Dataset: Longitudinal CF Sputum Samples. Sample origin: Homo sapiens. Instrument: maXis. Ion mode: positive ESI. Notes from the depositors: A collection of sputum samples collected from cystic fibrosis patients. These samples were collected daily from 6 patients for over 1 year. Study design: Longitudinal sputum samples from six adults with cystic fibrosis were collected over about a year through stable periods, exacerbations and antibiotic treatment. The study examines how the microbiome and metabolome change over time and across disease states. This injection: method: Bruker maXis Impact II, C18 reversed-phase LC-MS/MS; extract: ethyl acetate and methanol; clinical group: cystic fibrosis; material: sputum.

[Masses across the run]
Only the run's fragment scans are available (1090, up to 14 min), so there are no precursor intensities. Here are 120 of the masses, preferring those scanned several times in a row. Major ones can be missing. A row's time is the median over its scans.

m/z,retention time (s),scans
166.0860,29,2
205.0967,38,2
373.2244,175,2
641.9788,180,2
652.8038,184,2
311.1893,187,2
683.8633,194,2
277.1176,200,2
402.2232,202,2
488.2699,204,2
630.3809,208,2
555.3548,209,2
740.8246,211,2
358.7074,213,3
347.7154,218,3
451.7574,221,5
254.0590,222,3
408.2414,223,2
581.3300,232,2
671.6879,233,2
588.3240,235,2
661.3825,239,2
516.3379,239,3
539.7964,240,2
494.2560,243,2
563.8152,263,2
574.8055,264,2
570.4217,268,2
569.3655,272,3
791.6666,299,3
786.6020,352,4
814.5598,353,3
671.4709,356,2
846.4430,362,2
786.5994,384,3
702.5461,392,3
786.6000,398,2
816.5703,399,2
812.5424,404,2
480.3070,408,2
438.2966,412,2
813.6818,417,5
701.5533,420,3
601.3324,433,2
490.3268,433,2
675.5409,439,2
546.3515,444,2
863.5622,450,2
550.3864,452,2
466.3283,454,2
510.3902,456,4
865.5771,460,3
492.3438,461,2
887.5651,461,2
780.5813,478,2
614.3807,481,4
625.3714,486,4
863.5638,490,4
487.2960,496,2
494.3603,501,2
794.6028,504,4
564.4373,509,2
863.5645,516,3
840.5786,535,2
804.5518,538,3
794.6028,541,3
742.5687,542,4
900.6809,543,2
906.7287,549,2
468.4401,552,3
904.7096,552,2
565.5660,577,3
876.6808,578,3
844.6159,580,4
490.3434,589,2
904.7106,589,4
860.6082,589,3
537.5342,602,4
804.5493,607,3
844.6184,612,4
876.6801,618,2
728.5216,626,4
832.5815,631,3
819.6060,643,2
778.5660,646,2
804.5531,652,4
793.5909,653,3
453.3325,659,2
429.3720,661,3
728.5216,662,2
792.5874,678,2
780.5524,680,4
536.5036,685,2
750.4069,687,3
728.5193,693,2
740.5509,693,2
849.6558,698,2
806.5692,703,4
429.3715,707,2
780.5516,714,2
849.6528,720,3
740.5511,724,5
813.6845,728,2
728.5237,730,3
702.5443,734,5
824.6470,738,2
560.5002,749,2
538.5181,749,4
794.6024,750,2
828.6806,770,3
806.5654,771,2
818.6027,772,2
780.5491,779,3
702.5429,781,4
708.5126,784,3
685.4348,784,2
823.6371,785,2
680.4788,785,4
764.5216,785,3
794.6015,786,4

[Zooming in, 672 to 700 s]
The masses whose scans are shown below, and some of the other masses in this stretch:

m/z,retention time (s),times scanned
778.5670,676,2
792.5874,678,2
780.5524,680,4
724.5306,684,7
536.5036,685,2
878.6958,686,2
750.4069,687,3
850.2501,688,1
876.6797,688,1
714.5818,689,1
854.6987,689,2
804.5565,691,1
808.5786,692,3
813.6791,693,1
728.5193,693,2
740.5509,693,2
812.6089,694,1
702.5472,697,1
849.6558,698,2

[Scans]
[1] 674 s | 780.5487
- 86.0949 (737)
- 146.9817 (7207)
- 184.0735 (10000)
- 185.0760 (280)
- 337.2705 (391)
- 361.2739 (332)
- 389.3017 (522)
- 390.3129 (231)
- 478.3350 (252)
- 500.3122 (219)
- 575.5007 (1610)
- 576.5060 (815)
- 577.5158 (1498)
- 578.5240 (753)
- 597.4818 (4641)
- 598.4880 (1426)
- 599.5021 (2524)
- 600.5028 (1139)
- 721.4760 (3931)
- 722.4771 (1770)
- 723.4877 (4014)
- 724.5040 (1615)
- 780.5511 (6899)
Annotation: The ion is C42H80NNaO8P+. (p = 0.98). Likely class: Glycerophospholipids.
Assigned peaks:
m/z 780.5511 precursor
m/z 721.4760 C39H71NaO8P+ (loss of C3H9N)
m/z 599.5021 C39H67O4+
m/z 389.3017 C23H42NaO3+
m/z 146.9817 C2H5NaO4P+

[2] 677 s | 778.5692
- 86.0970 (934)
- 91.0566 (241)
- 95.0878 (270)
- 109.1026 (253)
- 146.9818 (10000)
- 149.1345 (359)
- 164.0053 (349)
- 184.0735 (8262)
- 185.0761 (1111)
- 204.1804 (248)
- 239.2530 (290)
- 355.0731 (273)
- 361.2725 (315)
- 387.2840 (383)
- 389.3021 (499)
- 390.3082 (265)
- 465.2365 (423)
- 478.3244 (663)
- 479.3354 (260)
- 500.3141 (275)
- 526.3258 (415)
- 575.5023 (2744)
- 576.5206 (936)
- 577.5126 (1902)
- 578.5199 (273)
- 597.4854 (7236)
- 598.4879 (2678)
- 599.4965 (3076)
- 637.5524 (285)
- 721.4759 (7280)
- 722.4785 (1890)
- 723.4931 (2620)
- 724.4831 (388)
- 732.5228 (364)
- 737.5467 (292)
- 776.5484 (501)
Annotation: Best ion formula, uncertain: C45H81NO7P+. This scan alone may not settle the call.

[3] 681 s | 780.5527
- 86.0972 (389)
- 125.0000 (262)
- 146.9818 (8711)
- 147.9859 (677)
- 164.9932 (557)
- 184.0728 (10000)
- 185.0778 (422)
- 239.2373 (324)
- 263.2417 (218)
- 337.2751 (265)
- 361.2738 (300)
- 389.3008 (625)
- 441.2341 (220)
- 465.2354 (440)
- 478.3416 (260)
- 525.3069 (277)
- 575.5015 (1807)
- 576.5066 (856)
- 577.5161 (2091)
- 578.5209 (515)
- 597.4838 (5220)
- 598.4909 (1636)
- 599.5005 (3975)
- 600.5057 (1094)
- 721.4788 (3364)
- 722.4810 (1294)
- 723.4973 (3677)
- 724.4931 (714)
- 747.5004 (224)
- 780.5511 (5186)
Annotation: Best ion formula, uncertain: C42H80NNaO8P+. (p = 0.62). Likely class: Glycerophospholipids.
Assigned peaks:
m/z 780.5511 precursor
m/z 721.4788 C39H71NaO8P+ (loss of C3H9N)
m/z 598.4909 C33H70NNaO4P+
m/z 465.2354 C23H39NaO6P+
m/z 389.3008 C23H42NaO3+
m/z 146.9818 C2H5NaO4P+

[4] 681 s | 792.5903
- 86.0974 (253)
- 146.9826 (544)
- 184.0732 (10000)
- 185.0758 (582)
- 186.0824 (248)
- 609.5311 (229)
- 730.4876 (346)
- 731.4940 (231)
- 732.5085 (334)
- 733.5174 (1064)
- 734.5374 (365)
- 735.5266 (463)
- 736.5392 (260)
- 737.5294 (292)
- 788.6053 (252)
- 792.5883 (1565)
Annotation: Tentatively the lipid PC O-38:6 (C46H82NO7P, [M+H]+). This scan alone may not settle the call. (p = 0.69).
Assigned peaks:
m/z 792.5883 precursor
m/z 733.5174 C43H74O7P+ (loss of C3H9N)

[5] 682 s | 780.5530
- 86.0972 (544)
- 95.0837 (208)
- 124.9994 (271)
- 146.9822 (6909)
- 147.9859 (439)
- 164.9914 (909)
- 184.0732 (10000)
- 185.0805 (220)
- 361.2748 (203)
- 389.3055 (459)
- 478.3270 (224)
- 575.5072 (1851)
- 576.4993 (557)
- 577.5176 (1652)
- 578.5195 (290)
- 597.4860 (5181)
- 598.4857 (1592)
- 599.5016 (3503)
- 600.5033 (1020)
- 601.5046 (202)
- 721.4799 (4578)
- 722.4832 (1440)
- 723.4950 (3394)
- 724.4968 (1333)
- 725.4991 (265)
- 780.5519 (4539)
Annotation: Best ion formula, uncertain: C42H80NNaO8P+. (p = 0.62).
Assigned peaks:
m/z 780.5519 precursor
m/z 577.5176 C37H69O4+
m/z 389.3055 C25H41O3+
m/z 164.9914 C2H7NaO5P+
m/z 146.9822 C2H5NaO4P+

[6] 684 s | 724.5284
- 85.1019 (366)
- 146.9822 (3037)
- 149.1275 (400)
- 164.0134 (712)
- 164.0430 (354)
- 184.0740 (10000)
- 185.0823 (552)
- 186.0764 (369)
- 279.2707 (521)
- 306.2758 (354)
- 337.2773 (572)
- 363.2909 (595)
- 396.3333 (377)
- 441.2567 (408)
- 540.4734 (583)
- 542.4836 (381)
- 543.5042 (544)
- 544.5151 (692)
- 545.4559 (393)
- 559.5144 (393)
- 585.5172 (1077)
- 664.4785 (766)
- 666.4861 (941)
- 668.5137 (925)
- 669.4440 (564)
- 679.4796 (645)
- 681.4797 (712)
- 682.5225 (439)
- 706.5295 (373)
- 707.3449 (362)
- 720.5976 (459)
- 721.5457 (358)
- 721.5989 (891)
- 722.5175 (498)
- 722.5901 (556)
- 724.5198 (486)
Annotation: Best ion formula, uncertain: C41H75NO7P+.

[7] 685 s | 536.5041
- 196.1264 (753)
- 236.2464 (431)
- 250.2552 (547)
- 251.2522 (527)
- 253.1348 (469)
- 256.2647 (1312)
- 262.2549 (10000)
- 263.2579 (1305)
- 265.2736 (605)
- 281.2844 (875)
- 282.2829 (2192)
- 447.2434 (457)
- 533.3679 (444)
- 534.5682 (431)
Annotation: The ion is C34H66NO3+. This scan alone may not settle the call.

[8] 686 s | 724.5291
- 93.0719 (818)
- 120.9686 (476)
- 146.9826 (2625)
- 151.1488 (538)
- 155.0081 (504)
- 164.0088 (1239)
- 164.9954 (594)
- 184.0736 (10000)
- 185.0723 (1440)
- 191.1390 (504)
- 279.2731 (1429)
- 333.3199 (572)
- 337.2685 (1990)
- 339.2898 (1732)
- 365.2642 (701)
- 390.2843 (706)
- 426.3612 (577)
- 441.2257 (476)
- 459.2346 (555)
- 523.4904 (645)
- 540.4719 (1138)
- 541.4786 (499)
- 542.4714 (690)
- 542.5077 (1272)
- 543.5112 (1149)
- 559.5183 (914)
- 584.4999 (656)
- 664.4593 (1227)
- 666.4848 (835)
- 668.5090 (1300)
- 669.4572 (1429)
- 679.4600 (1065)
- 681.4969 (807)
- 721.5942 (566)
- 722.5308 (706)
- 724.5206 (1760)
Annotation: C41H75NO7P+; most likely C41H74NO7P as [M+H]+. No structure assigned. (p = 0.91). Likely class: Glycerophospholipids. This scan alone may not settle the call.
Assigned peaks:
m/z 724.5206 precursor
m/z 668.5090 C39H73O6P+•
m/z 666.4848 C38H69NO6P+ (loss of C3H6O)
m/z 584.4999 C38H66NO3+
m/z 543.5112 C37H67O2+
m/z 542.4714 C39H60N+
m/z 339.2898 C21H39O3+
m/z 120.9686 C2H2O4P+

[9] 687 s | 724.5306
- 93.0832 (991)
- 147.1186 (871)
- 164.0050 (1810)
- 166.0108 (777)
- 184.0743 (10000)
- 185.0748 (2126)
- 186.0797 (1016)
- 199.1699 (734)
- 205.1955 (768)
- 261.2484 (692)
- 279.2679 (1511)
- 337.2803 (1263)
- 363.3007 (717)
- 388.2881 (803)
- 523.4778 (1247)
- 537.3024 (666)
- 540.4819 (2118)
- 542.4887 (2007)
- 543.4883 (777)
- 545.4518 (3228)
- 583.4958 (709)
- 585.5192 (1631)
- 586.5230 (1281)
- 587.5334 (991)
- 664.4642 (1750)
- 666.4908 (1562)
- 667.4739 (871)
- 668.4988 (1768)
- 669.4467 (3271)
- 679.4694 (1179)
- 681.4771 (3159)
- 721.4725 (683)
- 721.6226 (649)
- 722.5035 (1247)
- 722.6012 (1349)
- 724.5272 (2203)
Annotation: Best ion formula, uncertain: C41H75NO7P+. This scan alone may not settle the call.

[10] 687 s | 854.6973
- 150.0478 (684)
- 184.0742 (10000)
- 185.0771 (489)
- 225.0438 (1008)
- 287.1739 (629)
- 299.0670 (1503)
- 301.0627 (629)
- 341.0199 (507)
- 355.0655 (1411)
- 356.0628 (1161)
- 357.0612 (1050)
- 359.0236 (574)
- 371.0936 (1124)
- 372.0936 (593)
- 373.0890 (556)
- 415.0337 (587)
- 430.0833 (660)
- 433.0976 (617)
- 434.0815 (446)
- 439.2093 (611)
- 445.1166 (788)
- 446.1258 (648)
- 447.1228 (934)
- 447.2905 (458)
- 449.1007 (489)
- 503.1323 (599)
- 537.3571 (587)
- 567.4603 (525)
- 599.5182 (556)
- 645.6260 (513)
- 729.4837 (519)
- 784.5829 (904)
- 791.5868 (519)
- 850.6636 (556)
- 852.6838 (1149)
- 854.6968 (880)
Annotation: ether phosphatidylcholine; PC O-42:3; C50H96NO7P; [M+H]+.
Assigned peaks:
m/z 854.6968 precursor
m/z 645.6260 C40H86O3P+
m/z 299.0670 C13H16O6P+

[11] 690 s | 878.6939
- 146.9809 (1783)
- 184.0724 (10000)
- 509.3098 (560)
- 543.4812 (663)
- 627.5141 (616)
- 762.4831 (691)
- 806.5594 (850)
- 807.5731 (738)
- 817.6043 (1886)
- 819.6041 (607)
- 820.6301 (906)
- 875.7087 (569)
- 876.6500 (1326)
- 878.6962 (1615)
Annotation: C52H97NO7P+; most likely C52H96NO7P as [M+H]+. No structure assigned. This scan alone may not settle the call. (p = 0.78)

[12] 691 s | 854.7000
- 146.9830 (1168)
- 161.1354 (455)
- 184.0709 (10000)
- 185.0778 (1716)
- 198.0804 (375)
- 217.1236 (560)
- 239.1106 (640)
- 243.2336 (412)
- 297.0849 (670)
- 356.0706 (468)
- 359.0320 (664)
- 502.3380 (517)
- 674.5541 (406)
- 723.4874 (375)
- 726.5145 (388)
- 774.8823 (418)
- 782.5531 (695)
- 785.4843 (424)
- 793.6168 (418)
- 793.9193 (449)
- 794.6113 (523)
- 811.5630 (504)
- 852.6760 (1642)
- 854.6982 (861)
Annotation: Best ion formula, uncertain: C50H97NO7P+. This scan alone may not settle the call.

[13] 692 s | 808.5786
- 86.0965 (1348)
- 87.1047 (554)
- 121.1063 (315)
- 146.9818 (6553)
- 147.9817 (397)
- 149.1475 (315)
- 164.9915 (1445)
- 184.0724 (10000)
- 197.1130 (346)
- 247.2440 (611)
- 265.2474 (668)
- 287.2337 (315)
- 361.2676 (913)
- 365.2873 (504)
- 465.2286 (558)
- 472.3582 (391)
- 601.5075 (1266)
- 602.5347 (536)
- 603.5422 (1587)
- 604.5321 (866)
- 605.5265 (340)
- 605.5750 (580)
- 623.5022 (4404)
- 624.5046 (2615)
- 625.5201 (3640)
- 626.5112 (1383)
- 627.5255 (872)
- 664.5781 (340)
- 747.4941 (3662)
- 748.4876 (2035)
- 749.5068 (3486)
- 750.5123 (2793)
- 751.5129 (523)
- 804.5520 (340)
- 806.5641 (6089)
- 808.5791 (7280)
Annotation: Best ion formula, uncertain: C44H84NNaO8P+. (p = 0.52). Likely class: Glycerophospholipids.
Assigned peaks:
m/z 808.5791 precursor
m/z 750.5123 C41H76NaO8P+•
m/z 749.5068 C41H75NaO8P+ (loss of C3H9N)
m/z 625.5201 C41H69O4+
m/z 624.5046 C35H72NNaO4P+
m/z 623.5022 C41H67O4+
m/z 164.9915 C2H7NaO5P+
m/z 146.9818 C2H5NaO4P+
m/z 86.0965 C5H12N+

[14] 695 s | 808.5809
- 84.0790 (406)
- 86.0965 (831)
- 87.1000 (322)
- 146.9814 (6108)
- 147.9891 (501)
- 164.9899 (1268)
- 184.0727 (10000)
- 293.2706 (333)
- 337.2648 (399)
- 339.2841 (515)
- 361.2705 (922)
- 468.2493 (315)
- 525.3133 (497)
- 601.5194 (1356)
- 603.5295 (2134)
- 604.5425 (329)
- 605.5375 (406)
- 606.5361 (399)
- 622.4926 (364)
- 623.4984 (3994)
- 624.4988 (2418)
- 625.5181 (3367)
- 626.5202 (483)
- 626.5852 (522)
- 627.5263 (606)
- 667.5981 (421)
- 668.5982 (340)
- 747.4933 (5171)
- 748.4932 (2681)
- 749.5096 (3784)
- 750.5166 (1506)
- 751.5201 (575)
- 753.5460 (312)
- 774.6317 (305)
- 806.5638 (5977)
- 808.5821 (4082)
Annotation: Best ion formula, uncertain: C44H84NNaO8P+. (p = 0.86). Likely class: Glycerophospholipids. This scan alone may not settle the call.
Assigned peaks:
m/z 808.5821 precursor
m/z 750.5166 C41H76NaO8P+•
m/z 749.5096 C41H75NaO8P+ (loss of C3H9N)
m/z 667.5981 C43H80NaO3+
m/z 625.5181 C41H69O4+
m/z 603.5295 C37H72NaO4+
m/z 361.2705 C21H38NaO3+
m/z 146.9814 C2H5NaO4P+
m/z 86.0965 C5H12N+

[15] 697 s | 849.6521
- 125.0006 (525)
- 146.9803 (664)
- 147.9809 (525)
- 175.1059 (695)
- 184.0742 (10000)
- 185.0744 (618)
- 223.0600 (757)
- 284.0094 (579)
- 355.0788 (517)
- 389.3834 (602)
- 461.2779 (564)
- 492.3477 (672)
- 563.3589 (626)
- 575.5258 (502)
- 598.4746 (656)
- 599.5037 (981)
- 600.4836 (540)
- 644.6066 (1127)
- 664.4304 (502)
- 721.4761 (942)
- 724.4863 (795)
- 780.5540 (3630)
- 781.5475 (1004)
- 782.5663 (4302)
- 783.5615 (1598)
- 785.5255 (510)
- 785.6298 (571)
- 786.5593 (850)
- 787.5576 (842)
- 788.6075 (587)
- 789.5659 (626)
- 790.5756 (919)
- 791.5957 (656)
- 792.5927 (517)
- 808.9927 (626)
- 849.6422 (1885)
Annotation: Tentatively the lipid PC O-42:6 (C50H90NO7P, [M+H]+). What was isolated is the M+1 isotope of that ion. (p = 0.66)

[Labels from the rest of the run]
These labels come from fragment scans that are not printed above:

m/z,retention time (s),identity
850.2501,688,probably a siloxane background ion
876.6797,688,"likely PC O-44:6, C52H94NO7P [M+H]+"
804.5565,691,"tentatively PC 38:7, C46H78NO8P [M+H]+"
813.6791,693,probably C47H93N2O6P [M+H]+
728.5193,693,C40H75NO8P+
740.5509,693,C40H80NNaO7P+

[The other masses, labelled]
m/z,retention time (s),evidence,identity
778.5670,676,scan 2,tentatively C45H81NO7P+
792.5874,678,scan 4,"tentatively PC O-38:6, C46H82NO7P [M+H]+"
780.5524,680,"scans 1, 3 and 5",C42H80NNaO8P+
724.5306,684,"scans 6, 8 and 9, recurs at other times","probably C41H74NO7P [M+H]+ (perhaps background, or a peak's tail)"
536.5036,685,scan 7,probably C34H66NO3+
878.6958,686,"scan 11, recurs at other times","probably C52H96NO7P [M+H]+ (perhaps background, or a peak's tail)"
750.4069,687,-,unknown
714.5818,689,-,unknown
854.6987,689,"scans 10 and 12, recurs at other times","PC O-42:3, C50H96NO7P [M+H]+ (perhaps background, or a peak's tail)"
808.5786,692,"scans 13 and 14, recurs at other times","tentatively C44H84NNaO8P+ (perhaps background, or a peak's tail)"
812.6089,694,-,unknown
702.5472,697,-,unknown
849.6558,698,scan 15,perhaps an isotope peak of C50H91NO7P+